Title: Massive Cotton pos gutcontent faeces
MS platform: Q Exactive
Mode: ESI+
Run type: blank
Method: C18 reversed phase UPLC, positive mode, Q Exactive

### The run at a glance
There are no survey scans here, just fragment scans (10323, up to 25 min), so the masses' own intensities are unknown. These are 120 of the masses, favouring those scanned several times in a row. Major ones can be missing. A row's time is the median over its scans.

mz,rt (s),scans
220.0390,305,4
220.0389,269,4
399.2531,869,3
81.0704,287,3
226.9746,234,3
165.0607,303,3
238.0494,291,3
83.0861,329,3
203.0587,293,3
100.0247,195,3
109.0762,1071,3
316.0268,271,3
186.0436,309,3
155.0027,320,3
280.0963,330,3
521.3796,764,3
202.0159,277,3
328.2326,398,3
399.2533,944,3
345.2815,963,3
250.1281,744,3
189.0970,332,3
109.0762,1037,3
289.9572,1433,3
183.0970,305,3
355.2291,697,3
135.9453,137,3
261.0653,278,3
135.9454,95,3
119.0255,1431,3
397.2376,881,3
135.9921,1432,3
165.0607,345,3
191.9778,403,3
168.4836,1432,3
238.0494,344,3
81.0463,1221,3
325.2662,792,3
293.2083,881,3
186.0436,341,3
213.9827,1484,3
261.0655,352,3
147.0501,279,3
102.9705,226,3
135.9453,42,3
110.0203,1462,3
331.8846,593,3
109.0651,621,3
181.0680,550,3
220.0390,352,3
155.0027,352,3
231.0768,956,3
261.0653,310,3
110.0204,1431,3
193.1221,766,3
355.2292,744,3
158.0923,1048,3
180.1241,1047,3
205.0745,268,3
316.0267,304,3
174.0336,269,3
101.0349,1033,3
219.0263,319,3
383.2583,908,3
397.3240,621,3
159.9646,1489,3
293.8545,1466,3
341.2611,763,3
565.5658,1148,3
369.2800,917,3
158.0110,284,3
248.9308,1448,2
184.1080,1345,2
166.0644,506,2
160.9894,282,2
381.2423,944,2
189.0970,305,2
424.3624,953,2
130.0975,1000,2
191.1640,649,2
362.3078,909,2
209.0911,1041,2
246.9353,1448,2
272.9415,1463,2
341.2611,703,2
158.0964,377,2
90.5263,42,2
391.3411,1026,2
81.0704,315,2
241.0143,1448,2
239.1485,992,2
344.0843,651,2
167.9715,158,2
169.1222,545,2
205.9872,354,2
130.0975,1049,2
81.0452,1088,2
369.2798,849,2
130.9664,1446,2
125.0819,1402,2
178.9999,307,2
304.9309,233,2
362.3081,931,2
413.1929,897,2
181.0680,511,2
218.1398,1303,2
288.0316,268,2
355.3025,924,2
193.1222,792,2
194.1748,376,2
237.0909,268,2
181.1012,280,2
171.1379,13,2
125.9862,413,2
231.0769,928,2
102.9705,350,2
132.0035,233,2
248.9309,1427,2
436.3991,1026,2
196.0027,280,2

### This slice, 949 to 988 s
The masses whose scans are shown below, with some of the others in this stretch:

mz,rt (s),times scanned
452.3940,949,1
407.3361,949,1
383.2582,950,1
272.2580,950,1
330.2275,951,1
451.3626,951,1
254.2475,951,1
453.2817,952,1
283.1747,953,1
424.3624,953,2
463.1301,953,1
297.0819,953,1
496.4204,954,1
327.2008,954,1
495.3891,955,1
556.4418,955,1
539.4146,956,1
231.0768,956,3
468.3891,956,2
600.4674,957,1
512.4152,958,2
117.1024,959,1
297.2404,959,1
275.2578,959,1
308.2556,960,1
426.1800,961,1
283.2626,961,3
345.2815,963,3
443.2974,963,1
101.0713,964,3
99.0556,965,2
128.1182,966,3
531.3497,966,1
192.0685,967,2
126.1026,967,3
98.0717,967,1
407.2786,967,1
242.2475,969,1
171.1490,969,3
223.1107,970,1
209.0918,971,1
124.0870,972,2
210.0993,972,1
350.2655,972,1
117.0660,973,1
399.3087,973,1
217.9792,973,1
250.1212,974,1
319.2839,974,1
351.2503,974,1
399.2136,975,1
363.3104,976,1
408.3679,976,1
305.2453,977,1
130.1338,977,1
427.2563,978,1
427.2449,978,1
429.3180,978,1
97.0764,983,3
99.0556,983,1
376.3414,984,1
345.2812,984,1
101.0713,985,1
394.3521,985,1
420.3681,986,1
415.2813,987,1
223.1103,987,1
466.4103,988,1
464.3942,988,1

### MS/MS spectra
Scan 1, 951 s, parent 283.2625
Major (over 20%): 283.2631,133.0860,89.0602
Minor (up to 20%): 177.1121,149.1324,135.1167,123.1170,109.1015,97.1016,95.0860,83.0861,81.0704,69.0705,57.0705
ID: Composition C18H35O2+; not identified further. Estimated probability 1.00.
Peak assignments: m/z 283.2631 precursor; m/z 149.1324 C11H17+; m/z 135.1167 C10H15+; m/z 123.1170 C9H15+; m/z 109.1015 C8H13+; m/z 97.1016 C7H13+; m/z 95.0860 C7H11+; m/z 83.0861 C6H11+; m/z 81.0704 C6H9+; m/z 69.0705 C5H9+; m/z 57.0705 C4H9+

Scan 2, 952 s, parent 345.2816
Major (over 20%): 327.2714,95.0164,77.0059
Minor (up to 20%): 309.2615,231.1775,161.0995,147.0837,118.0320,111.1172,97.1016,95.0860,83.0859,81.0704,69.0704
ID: Ion C20H41O2S+; neutral C20H40O2S, RDBE 1; structure open.
Peak assignments: m/z 327.2714 C20H39OS+ (H2O lost); m/z 309.2615 C20H37S+ (2 H2O lost); m/z 231.1775 C13H27OS+; m/z 161.0995 C8H17OS+; m/z 147.0837 C7H15OS+; m/z 111.1172 C8H15+; m/z 97.1016 C7H13+; m/z 95.0860 C7H11+; m/z 95.0164 C2H7O2S+; m/z 83.0859 C6H11+; m/z 81.0704 C6H9+; m/z 77.0059 C2H5OS+; m/z 69.0704 C5H9+

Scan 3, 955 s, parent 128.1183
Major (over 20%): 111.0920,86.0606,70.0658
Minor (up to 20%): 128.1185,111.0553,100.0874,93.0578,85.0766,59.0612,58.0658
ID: Composition C6H14N3+; not identified further. Estimated probability 1.00.
Chance of each structure for C6H13N3 [M+H]+: 3-(3-aminopropylamino)propanenitrile, N#CCCNCCCN, p=0.10; (2-methyl-1,4,5,6-tetrahydropyrimidin-6-yl)methanamine, CC1=NCCC(CN)N1, p=0.06; something else, p=0.84
Peak assignments: m/z 128.1185 precursor; m/z 111.0920 C6H11N2+ (NH3 lost); m/z 100.0874 C4H10N3+ (C2H4 lost); m/z 85.0766 C4H9N2+ (C2H5N lost); m/z 70.0658 C4H8N+ (C2H6N2 lost); m/z 58.0658 C3H8N+ (C3H6N2 lost)

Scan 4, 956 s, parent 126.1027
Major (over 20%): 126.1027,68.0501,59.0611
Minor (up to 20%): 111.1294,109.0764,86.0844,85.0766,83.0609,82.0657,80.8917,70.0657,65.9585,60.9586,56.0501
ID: Composition C6H12N3+; not identified further. Estimated probability 1.00.
Peak assignments: m/z 126.1027 precursor; m/z 109.0764 C6H9N2+ (NH3 lost); m/z 85.0766 C4H9N2+ (C2H3N lost); m/z 83.0609 C4H7N2+ (C2H5N lost); m/z 82.0657 C5H8N+ (CH4N2 lost); m/z 70.0657 C4H8N+ (C2H4N2 lost); m/z 68.0501 C4H6N+ (C2H6N2 lost); m/z 59.0611 C2H7N2+ (C4H5N lost); m/z 56.0501 C3H6N+ (C3H6N2 lost)

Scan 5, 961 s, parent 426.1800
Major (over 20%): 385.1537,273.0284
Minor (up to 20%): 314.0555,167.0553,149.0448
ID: Formula candidates: C17H34NO7P2+ 0.10; C17H32NO9S+ 0.09.

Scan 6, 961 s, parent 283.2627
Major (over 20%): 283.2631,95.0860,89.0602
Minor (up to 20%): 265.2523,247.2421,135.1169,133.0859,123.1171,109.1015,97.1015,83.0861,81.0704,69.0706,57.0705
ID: Composition C18H35O2+; not identified further. Estimated probability 1.00.
Peak assignments: m/z 283.2631 precursor; m/z 265.2523 C18H33O+ (H2O lost); m/z 247.2421 C18H31+ (2 H2O lost); m/z 135.1169 C10H15+; m/z 123.1171 C9H15+; m/z 109.1015 C8H13+; m/z 97.1015 C7H13+; m/z 95.0860 C7H11+; m/z 83.0861 C6H11+; m/z 81.0704 C6H9+; m/z 69.0706 C5H9+; m/z 57.0705 C4H9+

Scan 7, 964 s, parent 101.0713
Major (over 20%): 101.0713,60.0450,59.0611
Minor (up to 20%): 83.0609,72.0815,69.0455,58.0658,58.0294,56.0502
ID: Composition C4H9N2O+; not identified further. Estimated probability 0.95.
Peak assignments: m/z 101.0713 precursor; m/z 83.0609 C4H7N2+ (H2O lost); m/z 60.0450 C2H6NO+ (C2H3N lost); m/z 59.0611 C2H7N2+ (C2H2O lost); m/z 58.0658 C3H8N+ (HNCO lost); m/z 58.0294 C2H4NO+ (C2H5N lost); m/z 56.0502 C3H6N+ (CH3NO lost)

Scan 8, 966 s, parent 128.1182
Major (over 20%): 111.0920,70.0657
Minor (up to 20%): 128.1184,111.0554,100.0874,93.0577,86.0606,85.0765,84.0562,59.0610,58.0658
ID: Composition C6H14N3+; not identified further. Estimated probability 1.00.
Chance of each structure for C6H13N3 [M+H]+: 3-(3-aminopropylamino)propanenitrile, N#CCCNCCCN, p=0.10; (2-methyl-1,4,5,6-tetrahydropyrimidin-6-yl)methanamine, CC1=NCCC(CN)N1, p=0.06; something else, p=0.84
Peak assignments: m/z 128.1184 precursor; m/z 111.0920 C6H11N2+ (NH3 lost); m/z 100.0874 C4H10N3+ (C2H4 lost); m/z 85.0765 C4H9N2+ (C2H5N lost); m/z 70.0657 C4H8N+ (C2H6N2 lost); m/z 58.0658 C3H8N+ (C3H6N2 lost)

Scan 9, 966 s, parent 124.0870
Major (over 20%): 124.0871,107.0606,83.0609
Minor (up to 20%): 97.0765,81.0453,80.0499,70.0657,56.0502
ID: Composition C6H10N3+; not identified further. Estimated probability 1.00.
Peak assignments: m/z 124.0871 precursor; m/z 107.0606 C6H7N2+ (NH3 lost); m/z 97.0765 C5H9N2+ (HCN lost); m/z 83.0609 C4H7N2+ (C2H3N lost); m/z 81.0453 C4H5N2+ (C2H5N lost); m/z 80.0499 C5H6N+ (CH4N2 lost); m/z 70.0657 C4H8N+ (C2H2N2 lost); m/z 56.0502 C3H6N+ (C3H4N2 lost)

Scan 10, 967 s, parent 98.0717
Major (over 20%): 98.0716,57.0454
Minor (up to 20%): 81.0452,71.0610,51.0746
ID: Composition C4H8N3+; not identified further. Estimated probability 0.99.
Peak assignments: m/z 98.0716 precursor; m/z 81.0452 C4H5N2+ (NH3 lost); m/z 71.0610 C3H7N2+ (HCN lost); m/z 57.0454 C2H5N2+ (C2H3N lost)

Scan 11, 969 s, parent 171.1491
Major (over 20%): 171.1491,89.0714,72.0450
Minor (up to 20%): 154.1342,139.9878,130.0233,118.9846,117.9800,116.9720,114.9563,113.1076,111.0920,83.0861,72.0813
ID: Likely formula C9H18N2O ([M+H]+, ion C9H19N2O+). Estimated probability 0.99.
Chance of each structure for C9H18N2O [M+H]+: 3-Cyclohexyl-1,1-dimethylurea, CN(C)C(=O)NC1CCCCC1, p=0.16; something else, p=0.84
Peak assignments: m/z 171.1491 precursor; m/z 113.1076 C6H13N2+ (C3H6O lost); m/z 111.0920 C6H11N2+ (C3H8O lost); m/z 89.0714 C3H9N2O+ (C6H10 lost); m/z 83.0861 C6H11+ (C3H8N2O lost); m/z 72.0813 C4H10N+ (C5H9NO lost); m/z 72.0450 C3H6NO+ (C6H13N lost)

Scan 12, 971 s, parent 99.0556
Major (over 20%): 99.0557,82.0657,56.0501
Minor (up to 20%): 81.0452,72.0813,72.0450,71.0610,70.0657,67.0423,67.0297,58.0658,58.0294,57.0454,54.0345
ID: Likely formula C4H6N2O ([M+H]+, ion C4H7N2O+). Estimated probability 0.91.
Peak assignments: m/z 99.0557 precursor; m/z 81.0452 C4H5N2+ (H2O lost); m/z 72.0450 C3H6NO+ (HCN lost); m/z 71.0610 C3H7N2+ (CO lost); m/z 67.0297 C3H3N2+ (CH4O lost); m/z 58.0294 C2H4NO+ (C2H3N lost); m/z 57.0454 C2H5N2+ (C2H2O lost); m/z 56.0501 C3H6N+ (HNCO lost); m/z 54.0345 C3H4N+ (CH3NO lost)

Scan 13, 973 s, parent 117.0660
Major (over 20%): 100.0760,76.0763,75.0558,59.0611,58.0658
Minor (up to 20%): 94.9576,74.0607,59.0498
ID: Likely formula C4H8N2O2 ([M+H]+, ion C4H9N2O2+).

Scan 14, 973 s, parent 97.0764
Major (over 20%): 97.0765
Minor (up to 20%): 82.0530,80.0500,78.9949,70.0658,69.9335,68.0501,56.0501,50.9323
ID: Composition C5H9N2+; not identified further. Estimated probability 1.00.
Peak assignments: m/z 97.0765 precursor; m/z 80.0500 C5H6N+ (NH3 lost); m/z 70.0658 C4H8N+ (HCN lost); m/z 68.0501 C4H6N+ (CH3N lost); m/z 56.0501 C3H6N+ (C2H3N lost)

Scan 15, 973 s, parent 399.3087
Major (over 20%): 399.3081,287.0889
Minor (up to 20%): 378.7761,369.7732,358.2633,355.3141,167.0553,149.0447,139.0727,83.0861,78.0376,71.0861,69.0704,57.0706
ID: Fragments with one fitting formula: 83.0861 C6H11+, 71.0861 C5H11+, 69.0704 C5H9+, 57.0706 C4H9+.

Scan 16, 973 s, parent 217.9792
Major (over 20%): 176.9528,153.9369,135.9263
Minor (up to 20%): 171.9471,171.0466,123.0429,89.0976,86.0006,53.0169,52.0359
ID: Reads as inorganic or metal-containing ion. Estimated probability 0.80.

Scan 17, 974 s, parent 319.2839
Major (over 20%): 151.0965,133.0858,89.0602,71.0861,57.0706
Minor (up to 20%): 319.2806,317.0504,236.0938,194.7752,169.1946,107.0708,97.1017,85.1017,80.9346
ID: Neutral formula C18H38O4 ([M+H]+); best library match Triethylene Glycol Monododecyl Ether, SMILES C(O)COCCOCCOCCCCCCCCCCCC. Chain, branch and double-bond positions are not determined.
Peak assignments: m/z 151.0965 C6H15O4+; m/z 107.0708 C4H11O3+; m/z 97.1017 C7H13+; m/z 85.1017 C6H13+; m/z 71.0861 C5H11+; m/z 57.0706 C4H9+

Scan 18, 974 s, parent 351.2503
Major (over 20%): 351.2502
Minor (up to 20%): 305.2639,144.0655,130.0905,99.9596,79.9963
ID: Composition C19H36NaO4+; not identified further. This ion alone may not settle the call.

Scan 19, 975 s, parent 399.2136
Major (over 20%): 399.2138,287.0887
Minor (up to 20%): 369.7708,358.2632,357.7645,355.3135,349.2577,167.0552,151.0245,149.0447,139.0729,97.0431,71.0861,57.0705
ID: Tentative composition C22H32NaO5+. Estimated probability 0.57.
Peak assignments: m/z 399.2138 precursor; m/z 287.0887 C14H16NaO5+; m/z 149.0447 C5H9O5+; m/z 139.0729 C6H12NaO2+; m/z 71.0861 C5H11+; m/z 57.0705 C4H9+

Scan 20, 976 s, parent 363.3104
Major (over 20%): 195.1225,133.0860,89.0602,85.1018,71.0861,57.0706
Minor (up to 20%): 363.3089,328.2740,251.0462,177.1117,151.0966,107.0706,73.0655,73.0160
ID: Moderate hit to 3,6,9,12-Tetraoxatetracosan-1-ol, CCCCCCCCCCCCOCCOCCOCCOCCO; C20H42O5 as [M+H]+. The formula is firmer than the structure. Chain, branch and double-bond positions are not determined.
Peak assignments: m/z 363.3089 precursor; m/z 195.1225 C8H19O5+; m/z 151.0966 C6H15O4+; m/z 107.0706 C4H11O3+; m/z 85.1018 C6H13+; m/z 73.0655 C4H9O+; m/z 71.0861 C5H11+; m/z 57.0706 C4H9+

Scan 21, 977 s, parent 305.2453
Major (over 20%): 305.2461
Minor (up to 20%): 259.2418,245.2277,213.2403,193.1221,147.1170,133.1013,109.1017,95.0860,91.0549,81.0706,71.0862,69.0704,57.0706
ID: Composition C18H34NaO2+; not identified further. This ion alone may not settle the call. Estimated probability 0.91.
Peak assignments: m/z 305.2461 precursor; m/z 245.2277 C18H29+; m/z 147.1170 C11H15+; m/z 133.1013 C10H13+; m/z 109.1017 C8H13+; m/z 95.0860 C7H11+; m/z 91.0549 C7H7+; m/z 81.0706 C6H9+; m/z 71.0862 C5H11+; m/z 69.0704 C5H9+; m/z 57.0706 C4H9+

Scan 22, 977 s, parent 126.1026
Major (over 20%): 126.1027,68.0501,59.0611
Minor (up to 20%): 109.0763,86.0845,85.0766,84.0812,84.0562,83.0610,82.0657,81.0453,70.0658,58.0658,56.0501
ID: Composition C6H12N3+; not identified further. Estimated probability 1.00.
Peak assignments: m/z 126.1027 precursor; m/z 109.0763 C6H9N2+ (NH3 lost); m/z 85.0766 C4H9N2+ (C2H3N lost); m/z 84.0812 C5H10N+ (CH2N2 lost); m/z 84.0562 C3H6N3+ (C3H6 lost); m/z 83.0610 C4H7N2+ (C2H5N lost); m/z 82.0657 C5H8N+ (CH4N2 lost); m/z 81.0453 C4H5N2+ (C2H7N lost); m/z 70.0658 C4H8N+ (C2H4N2 lost); m/z 68.0501 C4H6N+ (C2H6N2 lost); m/z 59.0611 C2H7N2+ (C4H5N lost); m/z 58.0658 C3H8N+ (C3H4N2 lost)

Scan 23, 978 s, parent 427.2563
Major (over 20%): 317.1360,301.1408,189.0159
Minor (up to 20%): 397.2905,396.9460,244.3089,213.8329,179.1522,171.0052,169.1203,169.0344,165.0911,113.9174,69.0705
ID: Composition C23H36N2NaO4+; not identified further. Estimated probability 0.94. Likely class: Carboxylic acids and derivatives. This ion alone may not settle the call.
Peak assignments: m/z 301.1408 C16H22NaO4+; m/z 189.0159 C8H6NaO4+; m/z 179.1522 C9H20N2Na+; m/z 169.1203 C8H18NaO2+; m/z 165.0911 C10H13O2+; m/z 69.0705 C5H9+

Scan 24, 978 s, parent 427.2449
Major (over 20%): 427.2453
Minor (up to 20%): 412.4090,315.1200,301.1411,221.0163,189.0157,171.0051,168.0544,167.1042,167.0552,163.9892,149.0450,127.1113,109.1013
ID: Likely formula C24H36O5 ([M+Na]+, ion C24H36NaO5+). Estimated probability 0.97. Likely class: Benzene and substituted derivatives.
Chance of each structure for C24H36O5 [M+Na]+: CCCCC(CC)COC(=O)c1ccccc1C(=O)OCC(CC)CCC(C)=O (in silico), p=0.08; 2-O-octanoyl 1-O-octyl benzene-1,2-dicarboxylate, CCCCCCCCOC(=O)c1ccccc1C(=O)OC(=O)CCCCCCC, p=0.05; something else, p=0.87
Peak assignments: m/z 427.2453 precursor; m/z 315.1200 C16H20NaO5+; m/z 301.1411 C16H22NaO4+; m/z 189.0157 C8H6NaO4+; m/z 168.0544 C10H9NaO+•; m/z 167.1042 C8H16NaO2+; m/z 149.0450 C5H9O5+; m/z 127.1113 C8H15O+; m/z 109.1013 C8H13+

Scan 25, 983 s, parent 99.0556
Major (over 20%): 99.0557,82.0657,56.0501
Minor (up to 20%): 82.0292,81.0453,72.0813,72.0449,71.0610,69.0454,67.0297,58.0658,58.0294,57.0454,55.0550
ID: Likely formula C4H6N2O ([M+H]+, ion C4H7N2O+). Estimated probability 0.91.
Peak assignments: m/z 99.0557 precursor; m/z 82.0292 C4H4NO+ (NH3 lost); m/z 81.0453 C4H5N2+ (H2O lost); m/z 72.0449 C3H6NO+ (HCN lost); m/z 71.0610 C3H7N2+ (CO lost); m/z 69.0454 C3H5N2+ (CH2O lost); m/z 67.0297 C3H3N2+ (CH4O lost); m/z 58.0294 C2H4NO+ (C2H3N lost); m/z 57.0454 C2H5N2+ (C2H2O lost); m/z 56.0501 C3H6N+ (HNCO lost)

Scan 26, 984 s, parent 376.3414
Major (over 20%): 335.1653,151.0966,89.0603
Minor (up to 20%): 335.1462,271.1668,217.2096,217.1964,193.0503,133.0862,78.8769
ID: Composition C21H46NO4+; not identified further. This ion alone may not settle the call. Estimated probability 0.97.
Peak assignments: m/z 151.0966 C6H15O4+

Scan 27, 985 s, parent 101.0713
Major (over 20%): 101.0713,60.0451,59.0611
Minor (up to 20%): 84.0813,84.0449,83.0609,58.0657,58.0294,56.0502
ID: Composition C4H9N2O+; not identified further. Estimated probability 0.95.
Peak assignments: m/z 101.0713 precursor; m/z 83.0609 C4H7N2+ (H2O lost); m/z 60.0451 C2H6NO+ (C2H3N lost); m/z 59.0611 C2H7N2+ (C2H2O lost); m/z 56.0502 C3H6N+ (CH3NO lost)

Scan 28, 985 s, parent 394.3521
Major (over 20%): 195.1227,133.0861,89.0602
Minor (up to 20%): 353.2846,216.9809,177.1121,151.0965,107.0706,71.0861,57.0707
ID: Likely formula C21H44O5 ([M+NH4]+, ion C21H48NO5+). Estimated probability 0.98. Likely class: Organooxygen compounds.
Chance of each structure for C21H44O5 [M+NH4]+: 2-[2-[2-(2-tridecoxyethoxy)ethoxy]ethoxy]ethanol, CCCCCCCCCCCCCOCCOCCOCCOCCO, p=0.13; 2-[2-[2-(2-tridecan-7-yloxyethoxy)ethoxy]ethoxy]ethanol, CCCCCCC(CCCCCC)OCCOCCOCCOCCO, p=0.06; CCCCCCCCCCCC(C)OCCOCCOCCOCCO (in silico), p=0.04; something else, p=0.77
Peak assignments: m/z 195.1227 C8H19O5+; m/z 151.0965 C6H15O4+; m/z 107.0706 C4H11O3+

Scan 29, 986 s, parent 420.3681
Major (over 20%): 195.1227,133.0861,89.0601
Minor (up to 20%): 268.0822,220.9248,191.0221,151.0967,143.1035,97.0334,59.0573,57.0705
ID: Composition C23H50NO5+; not identified further. This ion alone may not settle the call. Estimated probability 0.93.
Peak assignments: m/z 195.1227 C8H19O5+; m/z 151.0967 C6H15O4+; m/z 57.0705 C4H9+

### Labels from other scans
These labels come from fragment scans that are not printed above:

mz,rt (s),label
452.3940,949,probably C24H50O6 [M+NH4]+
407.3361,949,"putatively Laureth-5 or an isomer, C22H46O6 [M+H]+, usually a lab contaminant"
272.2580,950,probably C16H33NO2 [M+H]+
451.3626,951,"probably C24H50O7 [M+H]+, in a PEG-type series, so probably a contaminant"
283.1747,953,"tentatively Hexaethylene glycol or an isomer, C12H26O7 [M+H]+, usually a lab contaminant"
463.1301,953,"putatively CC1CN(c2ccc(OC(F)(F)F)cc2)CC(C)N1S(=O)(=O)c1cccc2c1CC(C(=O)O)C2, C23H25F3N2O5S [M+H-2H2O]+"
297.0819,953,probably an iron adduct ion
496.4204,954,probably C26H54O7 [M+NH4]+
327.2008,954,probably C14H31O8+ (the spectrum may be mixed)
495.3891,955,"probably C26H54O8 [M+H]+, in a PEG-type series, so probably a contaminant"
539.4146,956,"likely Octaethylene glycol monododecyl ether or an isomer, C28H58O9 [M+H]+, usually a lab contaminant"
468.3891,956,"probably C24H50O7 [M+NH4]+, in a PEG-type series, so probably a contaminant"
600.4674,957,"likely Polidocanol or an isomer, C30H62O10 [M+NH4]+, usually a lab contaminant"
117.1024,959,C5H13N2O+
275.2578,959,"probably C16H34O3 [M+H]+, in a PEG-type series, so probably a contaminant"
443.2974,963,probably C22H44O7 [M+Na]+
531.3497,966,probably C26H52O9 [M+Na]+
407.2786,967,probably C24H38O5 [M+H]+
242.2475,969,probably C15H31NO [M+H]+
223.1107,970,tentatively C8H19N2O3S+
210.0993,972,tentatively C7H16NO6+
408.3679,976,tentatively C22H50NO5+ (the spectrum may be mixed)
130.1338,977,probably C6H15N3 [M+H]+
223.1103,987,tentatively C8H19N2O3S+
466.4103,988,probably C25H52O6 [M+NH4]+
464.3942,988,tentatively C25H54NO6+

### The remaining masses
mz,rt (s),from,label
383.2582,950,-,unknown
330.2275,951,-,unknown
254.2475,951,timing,probably [M+H-H2O]+ of the molecule that gives 272.2580 (C16H33NO2)
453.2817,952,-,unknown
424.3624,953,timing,"probably [M+NH4]+ of the molecule that gives 407.3361 (putatively Laureth-5 or an isomer), usually a lab contaminant"
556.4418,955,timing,"probably [M+NH4]+ of the molecule that gives 539.4146 (likely Octaethylene glycol monododecyl ether or an isomer), usually a lab contaminant"
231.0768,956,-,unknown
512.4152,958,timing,"probably [M+NH4]+ of the molecule that gives 495.3891 (C26H54O8), in a PEG-type series, so probably a contaminant"
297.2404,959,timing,"probably [M+Na]+ of the molecule that gives 275.2578 (C16H34O3), in a PEG-type series, so probably a contaminant"
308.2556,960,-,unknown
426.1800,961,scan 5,unknown
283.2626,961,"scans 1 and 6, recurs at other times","C18H35O2+ (perhaps background, or a peak's tail)"
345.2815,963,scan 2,C20H41O2S+
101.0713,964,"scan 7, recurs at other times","C4H9N2O+ (perhaps background, or a peak's tail)"
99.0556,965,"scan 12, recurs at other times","probably C4H6N2O [M+H]+ (perhaps background, or a peak's tail)"
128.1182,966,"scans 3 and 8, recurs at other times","C6H14N3+ (perhaps background, or a peak's tail)"
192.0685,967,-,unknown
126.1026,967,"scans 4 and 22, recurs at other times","C6H12N3+ (perhaps background, or a peak's tail)"
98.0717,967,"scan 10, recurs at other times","C4H8N3+ (perhaps background, or a peak's tail)"
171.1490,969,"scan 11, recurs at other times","probably C9H18N2O [M+H]+ (perhaps background, or a peak's tail)"
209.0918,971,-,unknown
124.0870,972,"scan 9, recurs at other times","C6H10N3+ (perhaps background, or a peak's tail)"
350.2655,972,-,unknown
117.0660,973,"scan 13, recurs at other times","probably C4H8N2O2 [M+H]+ (perhaps background, or a peak's tail)"
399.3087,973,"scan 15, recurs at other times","unknown (perhaps background, or a peak's tail)"
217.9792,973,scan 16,probably an inorganic or metal-containing ion
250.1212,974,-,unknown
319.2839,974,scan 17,"putatively Triethylene Glycol Monododecyl Ether or an isomer, C18H38O4 [M+H]+, usually a lab contaminant"
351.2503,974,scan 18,probably C19H36NaO4+
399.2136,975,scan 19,tentatively C22H32NaO5+
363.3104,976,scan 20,"tentatively 3,6,9,12-Tetraoxatetracosan-1-ol or an isomer, C20H42O5 [M+H]+, usually a lab contaminant"
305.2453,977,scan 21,probably C18H34NaO2+
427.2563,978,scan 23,probably C23H36N2NaO4+
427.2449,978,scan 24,probably C24H36O5 [M+Na]+
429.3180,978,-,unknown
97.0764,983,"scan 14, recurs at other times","C5H9N2+ (perhaps background, or a peak's tail)"
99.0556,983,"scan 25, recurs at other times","probably C4H6N2O [M+H]+ (perhaps background, or a peak's tail)"
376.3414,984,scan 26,probably C21H46NO4+
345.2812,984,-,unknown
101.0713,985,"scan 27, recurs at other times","C4H9N2O+ (perhaps background, or a peak's tail)"
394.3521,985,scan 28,"probably C21H44O5 [M+NH4]+, in a PEG-type series, so probably a contaminant"
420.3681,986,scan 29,probably C23H50NO5+
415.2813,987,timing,"probably [M+K]+ of the molecule that gives 394.3521 (C21H44O5), in a PEG-type series, so probably a contaminant"

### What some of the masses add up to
- At 949 s, 2 masses probably come from one molecule, putatively Laureth-5 or an isomer (C22H46O6), usually a lab contaminant: 407.3361 [M+H]+ and 424.3624 [M+NH4]+.
- At 950 s, 2 masses probably come from one molecule, C16H33NO2: 272.2580 [M+H]+ and 254.2475 [M+H-H2O]+.
- At 955 s, 2 masses probably come from one molecule, C26H54O8, in a PEG-type series, so probably a contaminant: 495.3891 [M+H]+ and 512.4152 [M+NH4]+.
- At 956 s, 2 masses probably come from one molecule, likely Octaethylene glycol monododecyl ether or an isomer (C28H58O9), usually a lab contaminant: 539.4146 [M+H]+ and 556.4418 [M+NH4]+.
- At 959 s, 2 masses probably come from one molecule, C16H34O3, in a PEG-type series, so probably a contaminant: 275.2578 [M+H]+ and 297.2404 [M+Na]+.
- At 985 s, 2 masses probably come from one molecule, C21H44O5, in a PEG-type series, so probably a contaminant: 394.3521 [M+NH4]+ and 415.2813 [M+K]+.